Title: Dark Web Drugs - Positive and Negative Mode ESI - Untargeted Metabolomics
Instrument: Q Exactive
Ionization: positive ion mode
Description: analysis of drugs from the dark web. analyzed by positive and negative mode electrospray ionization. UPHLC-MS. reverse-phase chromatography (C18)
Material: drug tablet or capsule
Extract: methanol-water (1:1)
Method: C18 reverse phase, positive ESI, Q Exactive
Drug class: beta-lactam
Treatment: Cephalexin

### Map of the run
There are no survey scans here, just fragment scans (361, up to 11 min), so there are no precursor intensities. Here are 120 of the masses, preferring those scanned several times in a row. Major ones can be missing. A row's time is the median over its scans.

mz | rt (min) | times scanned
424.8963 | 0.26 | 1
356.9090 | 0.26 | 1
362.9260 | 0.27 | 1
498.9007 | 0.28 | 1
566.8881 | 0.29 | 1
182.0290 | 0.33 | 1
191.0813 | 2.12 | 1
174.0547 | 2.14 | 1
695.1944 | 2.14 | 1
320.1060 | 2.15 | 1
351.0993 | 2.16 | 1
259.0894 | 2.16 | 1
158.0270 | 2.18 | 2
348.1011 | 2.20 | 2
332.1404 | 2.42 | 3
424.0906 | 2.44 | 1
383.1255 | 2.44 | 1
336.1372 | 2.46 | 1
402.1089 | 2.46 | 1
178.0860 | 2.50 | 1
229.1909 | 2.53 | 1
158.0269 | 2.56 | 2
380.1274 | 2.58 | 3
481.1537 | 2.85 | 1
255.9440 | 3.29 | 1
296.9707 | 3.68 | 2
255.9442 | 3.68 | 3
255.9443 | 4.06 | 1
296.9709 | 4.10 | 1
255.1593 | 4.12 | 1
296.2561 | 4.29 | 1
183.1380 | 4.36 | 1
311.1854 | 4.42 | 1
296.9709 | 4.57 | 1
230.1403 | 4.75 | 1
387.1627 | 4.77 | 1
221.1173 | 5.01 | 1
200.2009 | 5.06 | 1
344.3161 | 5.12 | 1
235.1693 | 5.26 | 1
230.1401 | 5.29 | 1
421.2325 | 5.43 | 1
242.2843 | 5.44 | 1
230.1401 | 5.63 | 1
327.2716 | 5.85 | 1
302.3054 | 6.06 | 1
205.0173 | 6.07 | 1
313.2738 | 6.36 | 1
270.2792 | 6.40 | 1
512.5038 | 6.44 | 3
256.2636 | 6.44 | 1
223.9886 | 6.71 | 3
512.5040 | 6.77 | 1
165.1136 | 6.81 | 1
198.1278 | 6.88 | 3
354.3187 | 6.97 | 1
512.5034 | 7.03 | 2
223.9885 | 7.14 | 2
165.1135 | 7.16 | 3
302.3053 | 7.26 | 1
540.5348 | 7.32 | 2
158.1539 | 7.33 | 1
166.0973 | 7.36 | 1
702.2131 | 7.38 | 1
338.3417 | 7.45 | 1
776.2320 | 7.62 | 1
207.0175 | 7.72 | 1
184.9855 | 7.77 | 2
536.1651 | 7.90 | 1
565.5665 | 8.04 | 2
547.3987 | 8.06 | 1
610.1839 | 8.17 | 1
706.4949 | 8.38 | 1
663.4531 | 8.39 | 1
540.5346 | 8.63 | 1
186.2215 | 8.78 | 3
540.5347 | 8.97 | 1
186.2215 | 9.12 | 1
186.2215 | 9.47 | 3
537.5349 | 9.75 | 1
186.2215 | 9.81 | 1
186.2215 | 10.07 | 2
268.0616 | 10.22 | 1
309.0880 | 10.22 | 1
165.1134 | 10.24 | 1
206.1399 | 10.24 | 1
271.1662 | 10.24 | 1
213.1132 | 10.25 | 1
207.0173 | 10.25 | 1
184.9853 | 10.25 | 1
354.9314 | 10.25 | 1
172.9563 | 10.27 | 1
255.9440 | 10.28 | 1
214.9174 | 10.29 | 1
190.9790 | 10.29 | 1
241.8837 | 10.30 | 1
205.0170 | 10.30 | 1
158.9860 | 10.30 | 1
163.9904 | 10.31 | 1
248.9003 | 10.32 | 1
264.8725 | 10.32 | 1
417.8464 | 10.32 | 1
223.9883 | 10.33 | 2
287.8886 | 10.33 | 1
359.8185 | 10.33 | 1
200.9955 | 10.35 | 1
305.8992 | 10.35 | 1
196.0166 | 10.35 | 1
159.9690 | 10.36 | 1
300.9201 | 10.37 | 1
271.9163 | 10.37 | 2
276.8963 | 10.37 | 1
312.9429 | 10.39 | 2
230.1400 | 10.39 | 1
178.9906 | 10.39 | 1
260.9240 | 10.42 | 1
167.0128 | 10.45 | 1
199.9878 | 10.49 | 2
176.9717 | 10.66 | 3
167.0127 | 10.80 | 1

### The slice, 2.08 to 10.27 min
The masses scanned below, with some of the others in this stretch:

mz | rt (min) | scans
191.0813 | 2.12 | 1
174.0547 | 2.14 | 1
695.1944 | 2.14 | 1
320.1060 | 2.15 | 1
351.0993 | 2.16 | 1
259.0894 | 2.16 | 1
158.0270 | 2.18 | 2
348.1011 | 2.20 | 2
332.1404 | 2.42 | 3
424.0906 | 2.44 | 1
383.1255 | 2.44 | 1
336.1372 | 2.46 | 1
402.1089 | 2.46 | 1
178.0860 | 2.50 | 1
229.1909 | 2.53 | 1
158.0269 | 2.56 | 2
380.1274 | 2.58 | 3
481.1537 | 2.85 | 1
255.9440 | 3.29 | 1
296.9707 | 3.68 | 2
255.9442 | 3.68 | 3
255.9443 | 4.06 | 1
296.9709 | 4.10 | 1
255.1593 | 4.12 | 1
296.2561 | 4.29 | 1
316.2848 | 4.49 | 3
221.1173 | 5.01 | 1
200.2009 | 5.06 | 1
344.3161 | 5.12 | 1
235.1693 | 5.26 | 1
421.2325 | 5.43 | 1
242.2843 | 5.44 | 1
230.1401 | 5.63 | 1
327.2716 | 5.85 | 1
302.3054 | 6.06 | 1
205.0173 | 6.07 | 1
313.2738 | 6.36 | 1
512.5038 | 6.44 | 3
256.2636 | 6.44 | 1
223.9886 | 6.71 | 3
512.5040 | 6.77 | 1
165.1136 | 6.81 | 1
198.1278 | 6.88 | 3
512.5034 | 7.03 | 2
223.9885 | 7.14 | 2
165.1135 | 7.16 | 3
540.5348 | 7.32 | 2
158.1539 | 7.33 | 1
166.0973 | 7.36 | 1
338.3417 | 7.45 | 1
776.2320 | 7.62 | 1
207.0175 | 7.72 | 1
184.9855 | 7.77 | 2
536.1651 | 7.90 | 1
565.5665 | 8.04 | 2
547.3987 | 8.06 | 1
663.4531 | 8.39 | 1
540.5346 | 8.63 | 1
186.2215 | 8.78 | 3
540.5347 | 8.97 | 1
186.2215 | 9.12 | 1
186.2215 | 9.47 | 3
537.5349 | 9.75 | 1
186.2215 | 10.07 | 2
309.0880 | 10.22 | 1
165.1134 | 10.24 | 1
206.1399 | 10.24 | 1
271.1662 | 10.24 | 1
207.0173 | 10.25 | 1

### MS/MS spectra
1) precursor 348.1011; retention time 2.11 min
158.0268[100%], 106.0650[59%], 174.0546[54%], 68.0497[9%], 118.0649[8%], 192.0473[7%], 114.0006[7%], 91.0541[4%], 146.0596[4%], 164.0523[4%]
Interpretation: Likely formula C16H17N3O4S ([M+H]+, ion C16H18N3O4S+). Likely class: Lactams.
Peaks: 68.0497 = C4H6N+ | 106.0650 = C7H8N+ | 114.0006 = C4H4NOS+ | 118.0649 = C8H8N+ | 158.0268 = C6H8NO2S+ | 174.0546 = C10H8NO2+ | 192.0473 = C10H10NOS+

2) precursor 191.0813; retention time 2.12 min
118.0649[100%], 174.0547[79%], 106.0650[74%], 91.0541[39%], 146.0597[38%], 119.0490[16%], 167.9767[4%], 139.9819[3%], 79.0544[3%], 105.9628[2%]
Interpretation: Composition C10H11N2O2+; not identified further.
Peaks: 91.0541 = C7H7+ | 106.0650 = C7H8N+ | 118.0649 = C8H8N+ | 119.0490 = C8H7O+ | 146.0597 = C9H8NO+ | 174.0547 = C10H8NO2+

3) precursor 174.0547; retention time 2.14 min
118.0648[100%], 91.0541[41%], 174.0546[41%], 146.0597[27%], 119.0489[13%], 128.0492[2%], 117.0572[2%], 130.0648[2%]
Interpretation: Composition C10H8NO2+; not identified further.
Peaks: 91.0541 = C7H7+ | 118.0648 = C8H8N+ | 119.0489 = C8H7O+ | 146.0597 = C9H8NO+ | 174.0546 = C10H8NO2+ precursor

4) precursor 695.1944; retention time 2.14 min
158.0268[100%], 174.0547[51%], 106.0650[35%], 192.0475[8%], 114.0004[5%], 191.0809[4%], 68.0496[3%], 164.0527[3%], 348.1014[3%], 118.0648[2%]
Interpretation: Appears at about the same time as scan 1, and together they fit one molecule, C16H17N3O4S, as [M+H]+ there and [2M+H]+ here. So this ion is probably C32H35N6O8S2+.
Peaks: 106.0650 = C7H8N+ | 114.0004 = C4H4NOS+ | 158.0268 = C6H8NO2S+ | 174.0547 = C10H8NO2+ | 192.0475 = C10H10NOS+

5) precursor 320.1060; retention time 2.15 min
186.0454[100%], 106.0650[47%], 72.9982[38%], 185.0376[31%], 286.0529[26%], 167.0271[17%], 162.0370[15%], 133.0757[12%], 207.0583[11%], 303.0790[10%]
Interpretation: Likely formula C15H17N3O3S ([M+H]+, ion C15H18N3O3S+).
Peaks: 106.0650 = C7H8N+ | 133.0757 = C8H9N2+ | 162.0370 = C9H8NS+ | 167.0271 = C7H7N2OS+ | 185.0376 = C7H9N2O2S+ | 186.0454 = C7H10N2O2S+• | 207.0583 = C10H11N2OS+ | 303.0790 = C15H15N2O3S+

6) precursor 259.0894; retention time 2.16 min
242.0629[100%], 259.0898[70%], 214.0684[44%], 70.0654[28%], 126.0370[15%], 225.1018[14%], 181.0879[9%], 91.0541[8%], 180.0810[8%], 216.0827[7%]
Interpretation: Best formula C14H14N2OS as [M+H]+; not identified further.
Peaks: 70.0654 = C4H8N+ | 91.0541 = C7H7+ | 126.0370 = C6H8NS+ | 180.0810 = C13H10N+ | 214.0684 = C13H12NS+ | 225.1018 = C14H13N2O+ | 242.0629 = C14H12NOS+ | 259.0898 = C14H15N2OS+ precursor

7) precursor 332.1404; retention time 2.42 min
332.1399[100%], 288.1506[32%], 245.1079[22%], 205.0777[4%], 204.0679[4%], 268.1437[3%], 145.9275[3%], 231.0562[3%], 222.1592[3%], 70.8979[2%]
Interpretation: Likely formula C17H18FN3O3 ([M+H]+, ion C17H19FN3O3+). Likely class: Quinolines and derivatives.
Peaks: 204.0679 = C14H8N2+• | 205.0777 = C11H10FN2O+ | 231.0562 = C12H8FN2O2+ | 268.1437 = C16H18N3O+ | 288.1506 = C16H19FN3O+ | 332.1399 = C17H19FN3O3+ precursor

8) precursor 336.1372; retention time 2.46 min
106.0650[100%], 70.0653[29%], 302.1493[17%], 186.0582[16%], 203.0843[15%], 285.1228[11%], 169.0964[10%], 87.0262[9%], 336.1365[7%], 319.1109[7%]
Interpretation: Likely formula C16H21N3O3S ([M+H]+, ion C16H22N3O3S+).
Peaks: 70.0653 = C4H8N+ | 87.0262 = C4H7S+ | 106.0650 = C7H8N+ | 169.0964 = C8H13N2O2+ | 186.0582 = C8H12NO2S+ | 203.0843 = C8H15N2O2S+ | 285.1228 = C16H17N2O3+ | 302.1493 = C16H20N3O3+ | 319.1109 = C16H19N2O3S+ | 336.1365 = C16H22N3O3S+ precursor

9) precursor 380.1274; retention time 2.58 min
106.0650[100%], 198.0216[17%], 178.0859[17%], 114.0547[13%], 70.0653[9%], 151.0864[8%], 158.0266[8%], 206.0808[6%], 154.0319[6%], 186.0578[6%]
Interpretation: Likely formula C17H21N3O5S ([M+H]+, ion C17H22N3O5S+).
Ranked candidates for C17H21N3O5S [M+H]+: COC(=O)C(NC(=O)C(N)c1ccccc1)C1NC(C(=O)O)=C(C)CS1 (in silico): 0.07 | COC1(NC(=O)C(N)c2ccccc2)C(=O)N2C(C(=O)O)C(C)(C)SC21: 0.06 | none of these: 0.87
Peaks: 70.0653 = C4H8N+ | 106.0650 = C7H8N+ | 114.0547 = C5H8NO2+ | 151.0864 = C8H11N2O+ | 154.0319 = C7H8NOS+ | 158.0266 = C6H8NO2S+ | 178.0859 = C10H12NO2+ | 186.0578 = C8H12NO2S+ | 198.0216 = C8H8NO3S+ | 206.0808 = C11H12NO3+

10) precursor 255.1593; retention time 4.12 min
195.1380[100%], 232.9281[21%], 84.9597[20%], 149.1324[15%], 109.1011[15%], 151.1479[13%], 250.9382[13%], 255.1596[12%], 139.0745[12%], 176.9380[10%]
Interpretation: Likely formula C14H22O4 ([M+H]+, ion C14H23O4+).
Peaks: 109.1011 = C8H13+ | 139.0745 = C8H11O2+ | 149.1324 = C11H17+ | 151.1479 = C11H19+ | 195.1380 = C12H19O2+ | 255.1596 = C14H23O4+ precursor

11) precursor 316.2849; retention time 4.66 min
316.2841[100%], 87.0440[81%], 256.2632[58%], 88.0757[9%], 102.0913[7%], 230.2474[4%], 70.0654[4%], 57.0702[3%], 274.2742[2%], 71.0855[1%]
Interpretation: Likely formula C18H37NO3 ([M+H]+, ion C18H38NO3+).
Ranked candidates for C18H37NO3 [M+H]+: 2-[dodecyl(2-hydroxyethyl)amino]ethyl acetate, CCCCCCCCCCCCN(CCO)CCOC(C)=O: 0.52 | none of these: 0.48
Peaks: 70.0654 = C4H8N+ | 87.0440 = C4H7O2+ | 88.0757 = C4H10NO+ | 102.0913 = C5H12NO+ | 230.2474 = C14H32NO+ | 256.2632 = C16H34NO+ | 316.2841 = C18H38NO3+ precursor

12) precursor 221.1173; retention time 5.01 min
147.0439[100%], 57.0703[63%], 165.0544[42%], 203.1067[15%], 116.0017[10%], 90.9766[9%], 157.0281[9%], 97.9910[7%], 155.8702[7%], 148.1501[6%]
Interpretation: Likely formula C13H16O3 ([M+H]+, ion C13H17O3+). Likely class: Cinnamic acids and derivatives.
Ranked candidates for C13H16O3 [M+H]+: 3-(3-tert-butyl-4-hydroxyphenyl)prop-2-enoic acid, CC(C)(C)c1cc(C=CC(=O)O)ccc1O: 0.47 | 3-(4-butoxyphenyl)prop-2-enoic acid, CCCCOc1ccc(C=CC(=O)O)cc1: 0.06 | 3-(5-tert-butyl-2-hydroxyphenyl)prop-2-enoic acid, CC(C)(C)c1ccc(O)c(C=CC(=O)O)c1: 0.05 | 3-[4-(2-methylpropoxy)phenyl]prop-2-enoic acid, CC(C)COc1ccc(C=CC(=O)O)cc1: 0.04 | none of these: 0.38
Peaks: 57.0703 = C4H9+ | 147.0439 = C9H7O2+ | 165.0544 = C9H9O3+ | 203.1067 = C13H15O2+

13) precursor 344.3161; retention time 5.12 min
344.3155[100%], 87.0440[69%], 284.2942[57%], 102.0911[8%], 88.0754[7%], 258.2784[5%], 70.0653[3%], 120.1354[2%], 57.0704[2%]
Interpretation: Likely formula C20H41NO3 ([M+H]+, ion C20H42NO3+).
Ranked candidates for C20H41NO3 [M+H]+: CCCCCCCCCCCCCCN(CCO)CCOC(C)=O (in silico): 0.19 | none of these: 0.81
Peaks: 70.0653 = C4H8N+ | 87.0440 = C4H7O2+ | 88.0754 = C4H10NO+ | 102.0911 = C5H12NO+ | 258.2784 = C16H36NO+ | 284.2942 = C18H38NO+ | 344.3155 = C20H42NO3+ precursor

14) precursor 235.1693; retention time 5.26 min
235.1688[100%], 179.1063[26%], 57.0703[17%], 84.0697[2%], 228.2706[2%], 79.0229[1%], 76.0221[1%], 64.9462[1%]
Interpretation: Likely formula C15H22O2 ([M+H]+, ion C15H23O2+).
Ranked candidates for C15H22O2 [M+H]+: 3,5-Ditert-butyl-4-hydroxybenzaldehyde, CC(C)(C)c1cc(C=O)cc(C(C)(C)C)c1O: 0.33 | 3,5-Di-tert-butylsalicylaldehyde, CC(C)(C)c1cc(C=O)c(O)c(C(C)(C)C)c1: 0.07 | butan-2-yl 4-tert-butylbenzoate, CCC(C)OC(=O)c1ccc(C(C)(C)C)cc1: 0.04 | 2-methylpropyl 4-butylbenzoate, CCCCc1ccc(C(=O)OCC(C)C)cc1: 0.03 | none of these: 0.53
Peaks: 57.0703 = C4H9+ | 179.1063 = C11H15O2+ | 235.1688 = C15H23O2+ precursor

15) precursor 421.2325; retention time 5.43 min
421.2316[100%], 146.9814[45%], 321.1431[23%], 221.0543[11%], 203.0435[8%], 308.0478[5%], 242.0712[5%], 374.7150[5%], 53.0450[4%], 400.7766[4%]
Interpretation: Likely formula C18H39O7P ([M+Na]+, ion C18H39NaO7P+).
Ranked candidates for C18H39O7P [M+Na]+: Tri(butoxyethyl)phosphate, CCCCOCCOP(=O)(OCCOCCCC)OCCOCCCC: 0.17 | none of these: 0.83
Peaks: 146.9814 = C2H5NaO4P+ | 203.0435 = C6H13NaO4P+ | 221.0543 = C6H15NaO5P+ | 321.1431 = C12H27NaO6P+ | 421.2316 = C18H39NaO7P+ precursor

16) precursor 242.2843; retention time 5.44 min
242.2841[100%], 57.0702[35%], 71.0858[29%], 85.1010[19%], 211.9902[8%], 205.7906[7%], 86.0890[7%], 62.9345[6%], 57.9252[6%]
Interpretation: Composition C16H36N+; not identified further. Likely class: Organonitrogen compounds.
Peaks: 57.0702 = C4H9+ | 71.0858 = C5H11+ | 85.1010 = C6H13+ | 242.2841 = C16H36N+ precursor

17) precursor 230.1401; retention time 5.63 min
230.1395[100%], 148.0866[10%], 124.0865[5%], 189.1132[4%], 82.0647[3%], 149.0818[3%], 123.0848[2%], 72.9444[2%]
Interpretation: Composition C12H16N5+; not identified further. Likely class: Diazines.
Peaks: 82.0647 = C5H8N+ | 124.0865 = C6H10N3+ | 148.0866 = C8H10N3+ | 149.0818 = C7H9N4+ | 189.1132 = C10H13N4+ | 230.1395 = C12H16N5+ precursor

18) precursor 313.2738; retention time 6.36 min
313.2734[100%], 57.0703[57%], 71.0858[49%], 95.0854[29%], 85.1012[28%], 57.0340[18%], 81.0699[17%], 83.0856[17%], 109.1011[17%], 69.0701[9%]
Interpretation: Composition C19H37O3+; not identified further. Likely class: Glycerolipids.
Peaks: 57.0340 = C3H5O+ | 57.0703 = C4H9+ | 69.0701 = C5H9+ | 71.0858 = C5H11+ | 81.0699 = C6H9+ | 83.0856 = C6H11+ | 85.1012 = C6H13+ | 95.0854 = C7H11+ | 109.1011 = C8H13+ | 313.2734 = C19H37O3+ precursor

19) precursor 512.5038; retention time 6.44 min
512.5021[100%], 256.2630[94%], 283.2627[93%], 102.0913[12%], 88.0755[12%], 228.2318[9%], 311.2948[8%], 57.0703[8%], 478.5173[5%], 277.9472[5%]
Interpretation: Composition C32H66NO3+; not identified further.
Peaks: 57.0703 = C4H9+ | 88.0755 = C4H10NO+ | 102.0913 = C5H12NO+ | 228.2318 = C14H30NO+ | 256.2630 = C16H34NO+ | 283.2627 = C18H35O2+ | 311.2948 = C20H39O2+ | 512.5021 = C32H66NO3+ precursor

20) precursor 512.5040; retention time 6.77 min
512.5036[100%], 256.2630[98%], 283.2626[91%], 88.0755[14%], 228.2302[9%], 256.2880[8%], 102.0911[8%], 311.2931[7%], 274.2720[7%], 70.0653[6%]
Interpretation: Composition C32H66NO3+; not identified further.
Peaks: 70.0653 = C4H8N+ | 88.0755 = C4H10NO+ | 102.0911 = C5H12NO+ | 256.2630 = C16H34NO+ | 283.2626 = C18H35O2+ | 311.2931 = C20H39O2+ | 512.5036 = C32H66NO3+ precursor

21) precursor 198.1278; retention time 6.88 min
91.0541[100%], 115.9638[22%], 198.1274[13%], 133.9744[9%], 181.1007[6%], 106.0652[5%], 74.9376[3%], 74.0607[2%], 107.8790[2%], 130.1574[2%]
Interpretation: Composition C14H16N+; not identified further. Likely class: Benzene and substituted derivatives.
Peaks: 91.0541 = C7H7+ | 106.0652 = C7H8N+ | 181.1007 = C14H13+ | 198.1274 = C14H16N+ precursor

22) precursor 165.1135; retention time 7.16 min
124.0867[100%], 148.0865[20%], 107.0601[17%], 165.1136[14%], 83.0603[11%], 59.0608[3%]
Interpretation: Composition C8H13N4+; not identified further.
Peaks: 83.0603 = C4H7N2+ | 107.0601 = C6H7N2+ | 124.0867 = C6H10N3+ | 148.0865 = C8H10N3+ | 165.1136 = C8H13N4+ precursor

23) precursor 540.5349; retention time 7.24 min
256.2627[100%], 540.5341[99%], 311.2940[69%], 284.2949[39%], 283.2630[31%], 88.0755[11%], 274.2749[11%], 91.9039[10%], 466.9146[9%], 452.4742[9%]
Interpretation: Composition C34H70NO3+; not identified further.
Peaks: 88.0755 = C4H10NO+ | 256.2627 = C16H34NO+ | 274.2749 = C16H36NO2+ | 283.2630 = C18H35O2+ | 284.2949 = C18H38NO+ | 311.2940 = C20H39O2+ | 540.5341 = C34H70NO3+ precursor

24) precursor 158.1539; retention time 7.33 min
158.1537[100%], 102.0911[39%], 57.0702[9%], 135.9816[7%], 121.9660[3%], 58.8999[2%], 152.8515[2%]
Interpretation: Likely formula C9H19NO ([M+H]+, ion C9H20NO+).
Ranked candidates for C9H19NO [M+H]+: N,N-dibutylformamide, CCCCN(C=O)CCCC: 0.23 | N-tert-butyl-2,2-dimethylpropanamide, CC(C)(C)NC(=O)C(C)(C)C: 0.05 | none of these: 0.72
Peaks: 57.0702 = C4H9+ | 102.0911 = C5H12NO+ | 158.1537 = C9H20NO+ precursor

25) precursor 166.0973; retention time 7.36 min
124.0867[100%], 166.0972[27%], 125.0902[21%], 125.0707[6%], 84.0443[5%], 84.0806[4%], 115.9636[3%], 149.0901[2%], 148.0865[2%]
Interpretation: Likely formula C8H11N3O ([M+H]+, ion C8H12N3O+). Likely class: Organonitrogen compounds.
Ranked candidates for C8H11N3O [M+H]+: N-(4,6-dimethylpyrimidin-2-yl)acetamide, CC(=O)Nc1nc(C)cc(C)n1: 0.05 | N-(2,5-dimethylpyrimidin-4-yl)acetamide, CC(=O)Nc1nc(C)ncc1C (in silico): 0.05 | none of these: 0.90
Peaks: 84.0443 = C4H6NO+ | 84.0806 = C5H10N+ | 124.0867 = C6H10N3+ | 125.0707 = C6H9N2O+ | 166.0972 = C8H12N3O+ precursor

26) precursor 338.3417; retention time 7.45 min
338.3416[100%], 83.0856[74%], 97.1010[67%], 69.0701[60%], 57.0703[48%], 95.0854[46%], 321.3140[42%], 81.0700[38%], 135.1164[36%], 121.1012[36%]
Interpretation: Lipid FA 22:1 amide (C22H43NO, [M+H]+), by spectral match. (fatty acid amide).
Peaks: 57.0703 = C4H9+ | 69.0701 = C5H9+ | 81.0700 = C6H9+ | 83.0856 = C6H11+ | 95.0854 = C7H11+ | 97.1010 = C7H13+ | 121.1012 = C9H13+ | 135.1164 = C10H15+ | 321.3140 = C22H41O+ | 338.3416 = C22H44NO+ precursor

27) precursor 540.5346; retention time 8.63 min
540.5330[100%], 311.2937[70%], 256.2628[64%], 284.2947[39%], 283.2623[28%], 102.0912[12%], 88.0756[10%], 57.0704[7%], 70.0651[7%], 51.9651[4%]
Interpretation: Composition C34H70NO3+; not identified further.
Peaks: 57.0704 = C4H9+ | 70.0651 = C4H8N+ | 88.0756 = C4H10NO+ | 102.0912 = C5H12NO+ | 256.2628 = C16H34NO+ | 283.2623 = C18H35O2+ | 284.2947 = C18H38NO+ | 311.2937 = C20H39O2+ | 540.5330 = C34H70NO3+ precursor

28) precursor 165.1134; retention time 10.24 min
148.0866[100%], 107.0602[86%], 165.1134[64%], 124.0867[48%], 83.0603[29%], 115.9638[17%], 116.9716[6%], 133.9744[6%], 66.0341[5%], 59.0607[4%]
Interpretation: Composition C8H13N4+; not identified further.
Peaks: 59.0607 = C2H7N2+ | 66.0341 = C4H4N+ | 83.0603 = C4H7N2+ | 107.0602 = C6H7N2+ | 124.0867 = C6H10N3+ | 148.0866 = C8H10N3+ | 165.1134 = C8H13N4+ precursor

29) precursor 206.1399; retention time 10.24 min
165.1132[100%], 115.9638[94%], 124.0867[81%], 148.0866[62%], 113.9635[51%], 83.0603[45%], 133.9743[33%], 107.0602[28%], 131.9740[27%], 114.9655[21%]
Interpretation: Composition C10H16N5+; not identified further.
Peaks: 83.0603 = C4H7N2+ | 107.0602 = C6H7N2+ | 124.0867 = C6H10N3+ | 148.0866 = C8H10N3+ | 165.1132 = C8H13N4+

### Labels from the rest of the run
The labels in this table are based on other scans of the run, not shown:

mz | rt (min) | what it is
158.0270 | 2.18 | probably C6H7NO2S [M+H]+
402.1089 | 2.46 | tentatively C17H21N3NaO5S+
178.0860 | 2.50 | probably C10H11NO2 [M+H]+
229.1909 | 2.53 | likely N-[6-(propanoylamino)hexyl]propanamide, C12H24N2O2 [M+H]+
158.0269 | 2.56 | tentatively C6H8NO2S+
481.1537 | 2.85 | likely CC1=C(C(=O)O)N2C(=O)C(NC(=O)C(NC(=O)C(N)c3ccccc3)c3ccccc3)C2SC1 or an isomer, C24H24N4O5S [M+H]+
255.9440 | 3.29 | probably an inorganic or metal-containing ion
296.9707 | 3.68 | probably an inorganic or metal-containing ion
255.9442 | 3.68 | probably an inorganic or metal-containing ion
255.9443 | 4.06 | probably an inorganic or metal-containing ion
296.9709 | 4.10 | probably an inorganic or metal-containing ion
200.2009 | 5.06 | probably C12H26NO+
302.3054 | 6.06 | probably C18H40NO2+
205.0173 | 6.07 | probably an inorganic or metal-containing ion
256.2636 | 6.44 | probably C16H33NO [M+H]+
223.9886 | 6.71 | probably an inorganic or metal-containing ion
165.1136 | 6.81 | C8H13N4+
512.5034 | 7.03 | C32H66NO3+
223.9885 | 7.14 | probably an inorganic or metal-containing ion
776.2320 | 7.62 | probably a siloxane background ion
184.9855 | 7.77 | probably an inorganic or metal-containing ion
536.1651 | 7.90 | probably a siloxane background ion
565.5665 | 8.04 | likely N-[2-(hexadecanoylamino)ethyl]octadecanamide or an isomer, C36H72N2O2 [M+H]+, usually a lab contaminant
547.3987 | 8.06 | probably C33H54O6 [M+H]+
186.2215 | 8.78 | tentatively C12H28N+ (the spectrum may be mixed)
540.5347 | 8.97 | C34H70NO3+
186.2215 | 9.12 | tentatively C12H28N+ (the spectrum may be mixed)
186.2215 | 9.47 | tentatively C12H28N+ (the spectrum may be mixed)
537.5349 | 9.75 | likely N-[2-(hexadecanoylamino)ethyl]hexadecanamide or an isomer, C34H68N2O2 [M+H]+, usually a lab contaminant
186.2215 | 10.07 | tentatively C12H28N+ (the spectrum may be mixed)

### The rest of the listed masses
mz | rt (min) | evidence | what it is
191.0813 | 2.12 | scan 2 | C10H11N2O2+
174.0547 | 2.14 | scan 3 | C10H8NO2+
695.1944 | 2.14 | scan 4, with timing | probably [2M+H]+ of the molecule that gives 348.1011 (C16H17N3O4S)
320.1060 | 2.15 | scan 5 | probably C15H17N3O3S [M+H]+
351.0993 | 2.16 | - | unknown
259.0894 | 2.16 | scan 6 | probably C14H14N2OS [M+H]+
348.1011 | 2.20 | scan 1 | probably C16H17N3O4S [M+H]+
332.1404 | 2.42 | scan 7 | probably C17H18FN3O3 [M+H]+
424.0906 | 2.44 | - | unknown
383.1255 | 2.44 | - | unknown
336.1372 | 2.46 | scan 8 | probably C16H21N3O3S [M+H]+
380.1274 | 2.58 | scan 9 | probably C17H21N3O5S [M+H]+
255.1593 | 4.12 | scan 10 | probably C14H22O4 [M+H]+
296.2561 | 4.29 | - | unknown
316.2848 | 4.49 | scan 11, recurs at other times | probably C18H37NO3 [M+H]+ (perhaps background, or a peak's tail)
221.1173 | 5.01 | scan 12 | probably C13H16O3 [M+H]+
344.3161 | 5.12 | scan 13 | probably C20H41NO3 [M+H]+
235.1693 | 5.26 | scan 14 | probably C15H22O2 [M+H]+
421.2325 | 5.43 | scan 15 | probably C18H39O7P [M+Na]+
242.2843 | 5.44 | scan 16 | C16H36N+
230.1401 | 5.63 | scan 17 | C12H16N5+
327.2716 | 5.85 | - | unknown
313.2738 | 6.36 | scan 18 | C19H37O3+
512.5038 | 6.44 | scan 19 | C32H66NO3+
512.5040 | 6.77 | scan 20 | C32H66NO3+
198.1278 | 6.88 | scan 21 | C14H16N+
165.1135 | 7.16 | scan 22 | C8H13N4+
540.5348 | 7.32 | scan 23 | C34H70NO3+
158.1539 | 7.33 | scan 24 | probably C9H19NO [M+H]+
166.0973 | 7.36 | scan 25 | probably C8H11N3O [M+H]+
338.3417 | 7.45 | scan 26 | putatively FA 22:1 amide, C22H43NO [M+H]+, usually a lab contaminant
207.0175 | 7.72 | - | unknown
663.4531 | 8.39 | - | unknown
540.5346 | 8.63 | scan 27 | C34H70NO3+
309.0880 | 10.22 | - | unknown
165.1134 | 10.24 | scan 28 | C8H13N4+
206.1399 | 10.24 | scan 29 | C10H16N5+
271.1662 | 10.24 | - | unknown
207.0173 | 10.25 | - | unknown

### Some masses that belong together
- At 2.20 min, 2 masses probably come from one molecule, C16H17N3O4S: 348.1011 [M+H]+ and 695.1944 [2M+H]+.